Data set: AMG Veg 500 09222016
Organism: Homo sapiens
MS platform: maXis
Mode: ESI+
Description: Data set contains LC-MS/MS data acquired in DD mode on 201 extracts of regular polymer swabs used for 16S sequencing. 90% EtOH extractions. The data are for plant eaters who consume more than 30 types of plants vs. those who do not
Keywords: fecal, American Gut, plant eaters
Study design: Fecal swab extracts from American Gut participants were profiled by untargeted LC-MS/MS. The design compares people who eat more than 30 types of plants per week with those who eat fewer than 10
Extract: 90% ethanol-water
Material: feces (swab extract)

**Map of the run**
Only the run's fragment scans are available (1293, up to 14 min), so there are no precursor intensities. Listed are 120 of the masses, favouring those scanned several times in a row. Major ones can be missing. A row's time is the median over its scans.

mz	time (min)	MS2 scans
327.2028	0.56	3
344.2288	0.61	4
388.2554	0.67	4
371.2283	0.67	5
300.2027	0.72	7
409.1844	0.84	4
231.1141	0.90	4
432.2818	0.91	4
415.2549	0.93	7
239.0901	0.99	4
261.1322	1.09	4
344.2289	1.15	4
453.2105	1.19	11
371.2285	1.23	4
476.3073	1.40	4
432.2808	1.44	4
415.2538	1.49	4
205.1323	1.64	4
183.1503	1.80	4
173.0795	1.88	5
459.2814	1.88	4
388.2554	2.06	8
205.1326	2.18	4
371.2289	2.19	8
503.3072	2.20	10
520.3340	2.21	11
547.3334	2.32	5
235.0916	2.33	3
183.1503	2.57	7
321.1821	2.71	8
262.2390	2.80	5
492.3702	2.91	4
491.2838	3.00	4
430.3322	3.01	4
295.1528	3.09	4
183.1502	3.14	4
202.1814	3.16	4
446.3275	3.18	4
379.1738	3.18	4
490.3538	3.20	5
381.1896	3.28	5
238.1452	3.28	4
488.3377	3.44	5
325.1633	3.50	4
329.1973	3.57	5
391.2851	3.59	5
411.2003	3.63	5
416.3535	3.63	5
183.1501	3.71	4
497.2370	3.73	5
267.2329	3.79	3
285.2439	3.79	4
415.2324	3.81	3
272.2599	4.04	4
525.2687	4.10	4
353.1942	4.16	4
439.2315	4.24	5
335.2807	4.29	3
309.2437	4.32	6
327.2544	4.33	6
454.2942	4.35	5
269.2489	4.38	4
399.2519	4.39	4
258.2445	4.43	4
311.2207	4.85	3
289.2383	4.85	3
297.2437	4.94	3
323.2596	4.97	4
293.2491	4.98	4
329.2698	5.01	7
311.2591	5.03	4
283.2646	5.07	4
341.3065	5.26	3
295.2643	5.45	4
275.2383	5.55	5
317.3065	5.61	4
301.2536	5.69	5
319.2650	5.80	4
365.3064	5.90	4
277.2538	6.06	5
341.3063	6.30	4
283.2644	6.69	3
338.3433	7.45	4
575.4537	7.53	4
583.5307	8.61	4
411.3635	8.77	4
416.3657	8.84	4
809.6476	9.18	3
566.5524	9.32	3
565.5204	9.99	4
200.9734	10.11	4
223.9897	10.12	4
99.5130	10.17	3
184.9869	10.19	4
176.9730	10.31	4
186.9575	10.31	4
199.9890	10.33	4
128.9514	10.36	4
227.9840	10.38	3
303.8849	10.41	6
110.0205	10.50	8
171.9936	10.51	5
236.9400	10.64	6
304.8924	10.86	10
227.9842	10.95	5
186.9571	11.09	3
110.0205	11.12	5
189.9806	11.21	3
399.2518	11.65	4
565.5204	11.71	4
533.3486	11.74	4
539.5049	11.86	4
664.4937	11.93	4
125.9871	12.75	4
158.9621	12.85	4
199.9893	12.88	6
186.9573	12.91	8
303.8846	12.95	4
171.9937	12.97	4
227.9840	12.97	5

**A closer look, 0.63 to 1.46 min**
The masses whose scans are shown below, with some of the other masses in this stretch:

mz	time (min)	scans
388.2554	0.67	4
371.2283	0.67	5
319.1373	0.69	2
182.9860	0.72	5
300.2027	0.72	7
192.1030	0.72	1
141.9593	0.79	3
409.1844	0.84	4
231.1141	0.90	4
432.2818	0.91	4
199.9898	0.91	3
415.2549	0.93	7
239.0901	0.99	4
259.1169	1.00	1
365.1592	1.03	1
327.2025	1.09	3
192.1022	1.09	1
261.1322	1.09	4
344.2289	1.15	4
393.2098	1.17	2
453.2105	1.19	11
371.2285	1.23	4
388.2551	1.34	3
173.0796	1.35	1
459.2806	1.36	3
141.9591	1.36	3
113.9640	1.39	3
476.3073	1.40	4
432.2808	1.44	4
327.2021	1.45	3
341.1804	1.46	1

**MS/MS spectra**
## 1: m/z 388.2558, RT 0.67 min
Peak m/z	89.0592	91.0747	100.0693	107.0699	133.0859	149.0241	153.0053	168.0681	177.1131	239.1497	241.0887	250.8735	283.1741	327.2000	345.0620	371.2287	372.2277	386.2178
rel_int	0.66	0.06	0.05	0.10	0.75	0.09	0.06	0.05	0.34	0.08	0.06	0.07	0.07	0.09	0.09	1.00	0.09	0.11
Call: [M+NH4]+ of C16H34O9, probably Octaethylene glycol, OCCOCCOCCOCCOCCOCCOCCOCCO. (p = 0.86). Likely class: Organooxygen compounds.
Possible structures for C16H34O9 [M+NH4]+ (probability): Octaethylene glycol, OCCOCCOCCOCCOCCOCCOCCOCCO (0.86); something else (0.14)
Fragment ions: m/z 371.2287 C16H35O9+ loss of NH3; m/z 239.1497 C10H23O6+ loss of C6H15NO3; m/z 177.1131 C8H17O4+; m/z 149.0241 C8H5O3+; m/z 133.0859 C6H13O3+; m/z 107.0699 C4H11O3+; m/z 91.0747 C4H11O2+; m/z 89.0592 C4H9O2+

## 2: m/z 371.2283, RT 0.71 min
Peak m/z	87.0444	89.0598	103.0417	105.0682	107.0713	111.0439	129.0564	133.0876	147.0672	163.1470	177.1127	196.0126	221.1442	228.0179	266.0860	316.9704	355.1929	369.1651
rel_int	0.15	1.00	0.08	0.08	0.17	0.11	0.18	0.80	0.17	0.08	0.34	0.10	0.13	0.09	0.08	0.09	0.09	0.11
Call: Elutes with scan 1, and together they fit one molecule, C16H34O9, as [M+NH4]+ there and [M+H]+ here. So this ion is probably C16H35O9+.
Fragment ions: m/z 177.1127 C8H17O4+ loss of C8H18O5; m/z 111.0439 C6H7O2+; m/z 107.0713 C4H11O3+; m/z 89.0598 C4H9O2+; m/z 87.0444 C4H7O2+

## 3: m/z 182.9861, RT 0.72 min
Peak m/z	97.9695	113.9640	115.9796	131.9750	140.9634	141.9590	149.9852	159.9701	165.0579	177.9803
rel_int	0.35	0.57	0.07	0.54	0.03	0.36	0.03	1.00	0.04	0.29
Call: Likely inorganic or metal-containing ion. (p = 0.80)

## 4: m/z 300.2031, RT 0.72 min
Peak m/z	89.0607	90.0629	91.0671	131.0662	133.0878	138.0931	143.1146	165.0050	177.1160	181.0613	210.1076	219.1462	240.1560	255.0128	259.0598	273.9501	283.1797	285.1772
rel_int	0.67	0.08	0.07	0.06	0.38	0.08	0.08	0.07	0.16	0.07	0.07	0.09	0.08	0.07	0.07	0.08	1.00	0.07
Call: Best ion formula, uncertain: C12H30NO7+. A better scan would help confirm this.

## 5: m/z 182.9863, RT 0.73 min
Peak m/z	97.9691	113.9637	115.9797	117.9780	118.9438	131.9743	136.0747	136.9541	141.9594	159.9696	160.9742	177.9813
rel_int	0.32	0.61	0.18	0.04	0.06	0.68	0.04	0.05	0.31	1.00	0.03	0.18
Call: Likely inorganic or metal-containing ion. (p = 0.80)

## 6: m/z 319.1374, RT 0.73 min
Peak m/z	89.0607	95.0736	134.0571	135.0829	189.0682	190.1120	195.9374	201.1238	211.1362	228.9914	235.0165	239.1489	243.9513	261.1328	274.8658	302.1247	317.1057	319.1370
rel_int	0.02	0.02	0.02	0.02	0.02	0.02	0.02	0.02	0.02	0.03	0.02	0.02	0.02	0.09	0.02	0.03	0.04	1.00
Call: Best ion formula, uncertain: C12H24NaO8+.

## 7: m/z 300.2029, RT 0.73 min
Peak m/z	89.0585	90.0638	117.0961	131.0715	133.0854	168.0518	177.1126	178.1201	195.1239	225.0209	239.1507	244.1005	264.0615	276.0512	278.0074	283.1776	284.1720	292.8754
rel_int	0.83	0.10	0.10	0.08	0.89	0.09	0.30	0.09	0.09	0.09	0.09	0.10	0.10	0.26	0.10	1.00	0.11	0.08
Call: Best ion formula, uncertain: C12H30NO7+.

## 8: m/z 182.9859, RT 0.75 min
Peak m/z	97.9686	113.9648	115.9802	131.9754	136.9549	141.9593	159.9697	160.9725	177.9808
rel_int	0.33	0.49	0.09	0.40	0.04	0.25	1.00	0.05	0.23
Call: Likely inorganic or metal-containing ion. (p = 0.80)

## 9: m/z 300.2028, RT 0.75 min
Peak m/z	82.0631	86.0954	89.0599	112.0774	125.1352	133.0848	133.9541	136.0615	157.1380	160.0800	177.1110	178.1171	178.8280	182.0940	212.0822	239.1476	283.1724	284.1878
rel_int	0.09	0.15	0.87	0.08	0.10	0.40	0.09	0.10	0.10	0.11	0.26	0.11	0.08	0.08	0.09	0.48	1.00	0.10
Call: Best ion formula, uncertain: C12H30NO7+.

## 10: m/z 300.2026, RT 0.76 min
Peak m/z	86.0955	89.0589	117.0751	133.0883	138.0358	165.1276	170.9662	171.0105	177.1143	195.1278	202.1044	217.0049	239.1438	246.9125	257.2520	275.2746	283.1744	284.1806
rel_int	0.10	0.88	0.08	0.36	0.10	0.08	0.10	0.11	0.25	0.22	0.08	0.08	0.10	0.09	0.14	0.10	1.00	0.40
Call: Best ion formula, uncertain: C12H30NO7+.

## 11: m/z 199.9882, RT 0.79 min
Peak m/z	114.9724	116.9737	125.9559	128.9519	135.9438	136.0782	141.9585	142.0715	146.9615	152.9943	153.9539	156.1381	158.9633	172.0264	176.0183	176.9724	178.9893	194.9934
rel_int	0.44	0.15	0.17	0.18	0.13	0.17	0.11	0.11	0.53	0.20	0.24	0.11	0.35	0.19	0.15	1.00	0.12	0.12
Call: Likely inorganic or metal-containing ion. (p = 0.80)

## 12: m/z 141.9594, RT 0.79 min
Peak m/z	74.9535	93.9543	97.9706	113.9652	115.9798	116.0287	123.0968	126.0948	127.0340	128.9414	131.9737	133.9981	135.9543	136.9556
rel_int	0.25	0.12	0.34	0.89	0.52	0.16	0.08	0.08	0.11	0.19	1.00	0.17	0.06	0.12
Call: Likely inorganic or metal-containing ion. (p = 0.80)

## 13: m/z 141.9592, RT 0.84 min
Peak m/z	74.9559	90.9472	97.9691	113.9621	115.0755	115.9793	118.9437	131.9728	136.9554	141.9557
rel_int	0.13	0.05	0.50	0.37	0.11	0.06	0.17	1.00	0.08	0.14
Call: Likely inorganic or metal-containing ion. (p = 0.80)

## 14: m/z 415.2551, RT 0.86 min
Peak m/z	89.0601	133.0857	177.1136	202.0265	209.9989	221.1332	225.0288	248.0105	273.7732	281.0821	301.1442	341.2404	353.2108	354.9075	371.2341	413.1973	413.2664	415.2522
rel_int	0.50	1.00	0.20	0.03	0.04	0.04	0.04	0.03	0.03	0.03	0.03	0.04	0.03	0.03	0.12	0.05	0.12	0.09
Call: [M+H]+ of C18H38O10, probably Nonaethylene glycol, OCCOCCOCCOCCOCCOCCOCCOCCOCCO. (p = 0.82).
Possible structures for C18H38O10 [M+H]+ (probability): Nonaethylene glycol, OCCOCCOCCOCCOCCOCCOCCOCCOCCO (0.82); something else (0.18)
Fragment ions: m/z 415.2522 C18H39O10+ precursor; m/z 133.0857 C6H13O3+; m/z 89.0601 C4H9O2+

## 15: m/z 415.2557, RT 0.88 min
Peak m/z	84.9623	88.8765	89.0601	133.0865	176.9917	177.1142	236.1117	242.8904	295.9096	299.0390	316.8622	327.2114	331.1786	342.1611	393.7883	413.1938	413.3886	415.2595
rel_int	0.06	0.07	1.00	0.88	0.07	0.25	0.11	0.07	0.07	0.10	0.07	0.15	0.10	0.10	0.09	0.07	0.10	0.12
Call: [M+H]+ of C18H38O10, probably Nonaethylene glycol, OCCOCCOCCOCCOCCOCCOCCOCCOCCO. (p = 0.82).
Possible structures for C18H38O10 [M+H]+ (probability): Nonaethylene glycol, OCCOCCOCCOCCOCCOCCOCCOCCOCCO (0.82); something else (0.18)
Fragment ions: m/z 415.2595 C18H39O10+ precursor; m/z 133.0865 C6H13O3+; m/z 89.0601 C4H9O2+

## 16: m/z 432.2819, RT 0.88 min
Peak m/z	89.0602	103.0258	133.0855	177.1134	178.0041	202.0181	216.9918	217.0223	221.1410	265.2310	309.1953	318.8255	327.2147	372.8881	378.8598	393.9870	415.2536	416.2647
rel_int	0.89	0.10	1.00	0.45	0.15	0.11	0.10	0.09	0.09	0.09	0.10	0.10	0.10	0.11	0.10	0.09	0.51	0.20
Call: Comes out with scan 14, and together they fit one molecule, C18H38O10, as [M+H]+ there and [M+NH4]+ here. That would make the ion C18H42NO10+.
Fragment ions: m/z 415.2536 C18H39O10+ loss of NH3; m/z 177.1134 C8H17O4+; m/z 133.0855 C6H13O3+; m/z 89.0602 C4H9O2+

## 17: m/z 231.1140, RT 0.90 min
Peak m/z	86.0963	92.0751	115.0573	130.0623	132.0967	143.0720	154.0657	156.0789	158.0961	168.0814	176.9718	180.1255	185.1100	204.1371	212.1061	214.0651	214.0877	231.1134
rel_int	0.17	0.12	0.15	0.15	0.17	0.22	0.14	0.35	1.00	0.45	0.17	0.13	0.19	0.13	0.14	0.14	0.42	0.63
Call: Ion C13H15N2O2+, likely [M+H]+ of C13H14N2O2; structure open.

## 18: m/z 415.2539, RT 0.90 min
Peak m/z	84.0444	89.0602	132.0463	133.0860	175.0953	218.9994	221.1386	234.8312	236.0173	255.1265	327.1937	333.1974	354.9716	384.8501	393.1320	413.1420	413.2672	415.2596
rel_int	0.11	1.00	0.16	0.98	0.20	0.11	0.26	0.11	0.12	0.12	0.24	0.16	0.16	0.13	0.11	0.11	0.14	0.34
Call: The ion is C18H39O10+. A better scan would help confirm this.

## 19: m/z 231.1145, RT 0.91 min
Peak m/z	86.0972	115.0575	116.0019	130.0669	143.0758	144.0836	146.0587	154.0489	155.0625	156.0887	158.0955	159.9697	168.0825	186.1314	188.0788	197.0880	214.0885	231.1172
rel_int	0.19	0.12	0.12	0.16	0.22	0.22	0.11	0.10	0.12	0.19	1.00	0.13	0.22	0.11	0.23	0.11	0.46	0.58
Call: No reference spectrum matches. No confident formula. Precursor loses NH3 to 214.0885.

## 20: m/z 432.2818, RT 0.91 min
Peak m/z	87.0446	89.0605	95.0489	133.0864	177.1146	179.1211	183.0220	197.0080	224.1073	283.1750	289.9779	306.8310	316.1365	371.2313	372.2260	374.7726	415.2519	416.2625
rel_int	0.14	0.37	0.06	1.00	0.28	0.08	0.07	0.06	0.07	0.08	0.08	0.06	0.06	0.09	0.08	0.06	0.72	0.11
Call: Elutes with scan 14, and the two masses fit one molecule, C18H38O10, as [M+H]+ there and [M+NH4]+ here. So this ion is probably C18H42NO10+.
Fragment ions: m/z 283.1750 C12H27O7+ loss of C6H15NO3; m/z 177.1146 C11H15NO+•; m/z 133.0864 C6H13O3+; m/z 95.0489 C6H7O+; m/z 89.0605 C4H9O2+; m/z 87.0446 C4H7O2+

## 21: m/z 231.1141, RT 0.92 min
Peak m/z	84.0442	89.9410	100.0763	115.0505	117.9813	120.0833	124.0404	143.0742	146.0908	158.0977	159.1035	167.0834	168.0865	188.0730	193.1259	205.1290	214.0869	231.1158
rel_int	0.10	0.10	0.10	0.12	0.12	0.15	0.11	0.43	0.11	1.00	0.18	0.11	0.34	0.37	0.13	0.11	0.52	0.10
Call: Ion C13H15N2O2+, likely [M+H]+ of C13H14N2O2; structure open. A better scan would help confirm this. (p = 0.75).
Possible structures for C13H14N2O2 [M+H]+ (probability): Tetrahydroharman-3-carboxylic acid, CC1NC(C(=O)O)Cc2c1[nH]c1ccccc21 (0.13); something else (0.87)
Fragment ions: m/z 231.1158 C13H15N2O2+ precursor; m/z 214.0869 C13H12NO2+ loss of NH3; m/z 158.0977 C11H12N+ loss of C2H3NO2; m/z 143.0742 C10H9N+•; m/z 124.0404 C6H6NO2+ loss of C7H9N; m/z 115.0505 C4H7N2O2+ loss of C9H8; m/z 100.0763 C5H10NO+ loss of C8H5NO; m/z 84.0442 C4H6NO+ loss of C9H9NO

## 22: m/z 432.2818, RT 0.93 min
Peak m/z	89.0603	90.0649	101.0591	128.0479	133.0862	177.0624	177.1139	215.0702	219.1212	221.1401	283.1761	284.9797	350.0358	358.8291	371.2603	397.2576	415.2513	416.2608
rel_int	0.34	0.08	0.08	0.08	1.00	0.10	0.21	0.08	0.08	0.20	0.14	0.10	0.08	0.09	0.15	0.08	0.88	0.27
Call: Elutes with scan 14, and together they fit one molecule, C18H38O10, as [M+H]+ there and [M+NH4]+ here. The ion is then C18H42NO10+.

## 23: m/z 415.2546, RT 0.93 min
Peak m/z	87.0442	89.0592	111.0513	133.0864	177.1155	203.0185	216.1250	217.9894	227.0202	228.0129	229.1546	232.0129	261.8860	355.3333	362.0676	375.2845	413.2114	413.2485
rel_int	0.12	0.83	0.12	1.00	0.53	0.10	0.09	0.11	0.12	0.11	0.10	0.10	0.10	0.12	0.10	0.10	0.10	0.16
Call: [M+H]+ of C18H38O10, probably Nonaethylene glycol, OCCOCCOCCOCCOCCOCCOCCOCCOCCO. (p = 0.82).
Possible structures for C18H38O10 [M+H]+ (probability): Nonaethylene glycol, OCCOCCOCCOCCOCCOCCOCCOCCOCCO (0.82); COCOCOCCCOCOCCCOCOCCCOCCOCCO (0.05); something else (0.13)
Fragment ions: m/z 133.0864 C6H13O3+; m/z 89.0592 C4H9O2+; m/z 87.0442 C4H7O2+

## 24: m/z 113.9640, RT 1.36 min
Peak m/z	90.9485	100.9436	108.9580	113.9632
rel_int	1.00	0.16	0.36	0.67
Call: Reads as iron adduct ion (FeC2H4NO+). (p = 0.96)

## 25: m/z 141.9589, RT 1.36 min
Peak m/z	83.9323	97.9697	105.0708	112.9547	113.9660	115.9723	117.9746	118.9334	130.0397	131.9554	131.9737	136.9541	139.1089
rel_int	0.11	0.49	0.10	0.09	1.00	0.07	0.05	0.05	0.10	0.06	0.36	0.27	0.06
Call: Likely inorganic or metal-containing ion. (p = 0.80)

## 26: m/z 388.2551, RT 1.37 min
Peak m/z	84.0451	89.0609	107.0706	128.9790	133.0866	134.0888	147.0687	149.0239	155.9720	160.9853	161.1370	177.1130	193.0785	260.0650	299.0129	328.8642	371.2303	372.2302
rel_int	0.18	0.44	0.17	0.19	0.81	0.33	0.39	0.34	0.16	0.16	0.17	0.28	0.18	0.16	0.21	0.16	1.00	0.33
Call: Best ion formula, uncertain: C16H38NO9+.

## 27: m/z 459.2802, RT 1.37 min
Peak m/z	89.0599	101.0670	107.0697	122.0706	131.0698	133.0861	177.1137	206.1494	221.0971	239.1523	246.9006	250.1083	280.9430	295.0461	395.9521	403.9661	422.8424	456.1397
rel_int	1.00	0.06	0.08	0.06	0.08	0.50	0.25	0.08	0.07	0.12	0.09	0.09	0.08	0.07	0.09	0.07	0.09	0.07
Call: [M+H]+ of C20H42O11, probably decaethylene glycol, OCCOCCOCCOCCOCCOCCOCCOCCOCCOCCO. (p = 0.79). Likely class: Organooxygen compounds.
Possible structures for C20H42O11 [M+H]+ (probability): decaethylene glycol, OCCOCCOCCOCCOCCOCCOCCOCCOCCOCCO (0.79); something else (0.21)
Fragment ions: m/z 221.0971 C16H13O+; m/z 133.0861 C6H13O3+; m/z 131.0698 C6H11O3+; m/z 107.0697 C4H11O3+; m/z 89.0599 C4H9O2+

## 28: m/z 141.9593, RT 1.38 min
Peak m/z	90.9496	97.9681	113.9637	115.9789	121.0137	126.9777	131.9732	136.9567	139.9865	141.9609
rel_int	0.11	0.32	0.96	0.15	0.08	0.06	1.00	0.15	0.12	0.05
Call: Likely inorganic or metal-containing ion. (p = 0.80)

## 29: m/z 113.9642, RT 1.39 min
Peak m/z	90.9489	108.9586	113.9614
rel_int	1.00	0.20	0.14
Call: Reads as iron adduct ion (FeC2H4NO+). A better scan would help confirm this. (p = 0.94)

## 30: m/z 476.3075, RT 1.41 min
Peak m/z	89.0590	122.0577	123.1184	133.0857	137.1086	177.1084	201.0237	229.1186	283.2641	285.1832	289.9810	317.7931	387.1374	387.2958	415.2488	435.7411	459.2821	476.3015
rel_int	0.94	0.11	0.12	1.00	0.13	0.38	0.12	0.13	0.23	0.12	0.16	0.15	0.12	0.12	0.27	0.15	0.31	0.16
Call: Elutes with scan 27, and together they fit one molecule, C20H42O11, as [M+H]+ there and [M+NH4]+ here. [M+NH4]+ of C20H42O11, probably decaethylene glycol, OCCOCCOCCOCCOCCOCCOCCOCCOCCOCCO.

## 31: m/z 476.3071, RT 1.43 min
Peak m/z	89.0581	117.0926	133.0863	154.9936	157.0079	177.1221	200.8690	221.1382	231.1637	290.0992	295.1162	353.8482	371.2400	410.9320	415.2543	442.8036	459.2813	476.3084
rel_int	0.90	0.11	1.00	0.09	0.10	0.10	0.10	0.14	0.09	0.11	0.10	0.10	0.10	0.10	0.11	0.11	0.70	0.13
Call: Comes out with scan 27, and the two masses fit one molecule, C20H42O11, as [M+H]+ there and [M+NH4]+ here. [M+NH4]+ of C20H42O11, probably decaethylene glycol, OCCOCCOCCOCCOCCOCCOCCOCCOCCOCCO. (p = 0.83). Likely class: Organooxygen compounds.
Possible structures for C20H42O11 [M+NH4]+ (probability): decaethylene glycol, OCCOCCOCCOCCOCCOCCOCCOCCOCCOCCO (0.83); something else (0.17)
Fragment ions: m/z 476.3084 C20H46NO11+ precursor; m/z 459.2813 C20H43O11+ loss of NH3; m/z 415.2543 C18H39O10+ loss of C2H7NO; m/z 221.1382 C10H21O5+; m/z 133.0863 C6H13O3+

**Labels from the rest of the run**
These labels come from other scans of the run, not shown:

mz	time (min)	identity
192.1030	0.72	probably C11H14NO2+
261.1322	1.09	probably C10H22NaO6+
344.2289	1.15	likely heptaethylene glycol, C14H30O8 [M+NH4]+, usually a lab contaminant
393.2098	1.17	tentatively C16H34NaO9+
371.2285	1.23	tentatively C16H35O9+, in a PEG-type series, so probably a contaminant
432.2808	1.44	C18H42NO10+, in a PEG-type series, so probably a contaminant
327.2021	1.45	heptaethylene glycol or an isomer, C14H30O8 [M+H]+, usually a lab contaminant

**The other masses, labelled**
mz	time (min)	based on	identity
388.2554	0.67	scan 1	likely Octaethylene glycol, C16H34O9 [M+NH4]+, usually a lab contaminant
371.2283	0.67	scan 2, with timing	probably [M+H]+ of the molecule that gives 388.2554 (likely Octaethylene glycol), usually a lab contaminant
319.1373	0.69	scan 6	tentatively C12H24NaO8+
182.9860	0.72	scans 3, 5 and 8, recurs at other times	probably an inorganic or metal-containing ion (perhaps background, or a peak's tail)
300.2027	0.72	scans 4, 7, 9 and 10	tentatively C12H30NO7+, in a PEG-type series, so probably a contaminant
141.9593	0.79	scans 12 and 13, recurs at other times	probably an inorganic or metal-containing ion (perhaps background, or a peak's tail)
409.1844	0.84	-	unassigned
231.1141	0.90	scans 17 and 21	probably C13H14N2O2 [M+H]+
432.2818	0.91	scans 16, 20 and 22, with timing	probably [M+NH4]+ of the molecule that gives 415.2549 (likely Nonaethylene glycol), usually a lab contaminant
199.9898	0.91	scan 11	probably an inorganic or metal-containing ion
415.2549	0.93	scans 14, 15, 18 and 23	likely Nonaethylene glycol, C18H38O10 [M+H]+, usually a lab contaminant
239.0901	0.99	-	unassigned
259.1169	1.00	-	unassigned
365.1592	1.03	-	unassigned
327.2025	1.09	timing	probably [M+H]+ of the molecule that gives 344.2289 (likely heptaethylene glycol), usually a lab contaminant
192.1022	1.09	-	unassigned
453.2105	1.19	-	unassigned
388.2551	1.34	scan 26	tentatively C16H38NO9+, in a PEG-type series, so probably a contaminant
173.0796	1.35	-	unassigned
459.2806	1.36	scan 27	likely decaethylene glycol, C20H42O11 [M+H]+, usually a lab contaminant
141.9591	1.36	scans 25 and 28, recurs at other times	probably an inorganic or metal-containing ion (perhaps background, or a peak's tail)
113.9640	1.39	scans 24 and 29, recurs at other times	probably an iron adduct ion (perhaps background, or a peak's tail)
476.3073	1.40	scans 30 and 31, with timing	probably [M+NH4]+ of the molecule that gives 459.2806 (likely decaethylene glycol), usually a lab contaminant
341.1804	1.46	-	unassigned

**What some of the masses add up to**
- At 0.67 min, 2 masses probably come from one molecule, likely Octaethylene glycol (C16H34O9), usually a lab contaminant: 388.2554 [M+NH4]+ and 371.2283 [M+H]+.
- At 0.93 min, 2 masses probably come from one molecule, likely Nonaethylene glycol (C18H38O10), usually a lab contaminant: 415.2549 [M+H]+ and 432.2818 [M+NH4]+.
- At 1.15 min, 2 masses probably come from one molecule, likely heptaethylene glycol (C14H30O8), usually a lab contaminant: 344.2289 [M+NH4]+ and 327.2025 [M+H]+.
- At 1.36 min, 2 masses probably come from one molecule, likely decaethylene glycol (C20H42O11), usually a lab contaminant: 459.2806 [M+H]+ and 476.3073 [M+NH4]+.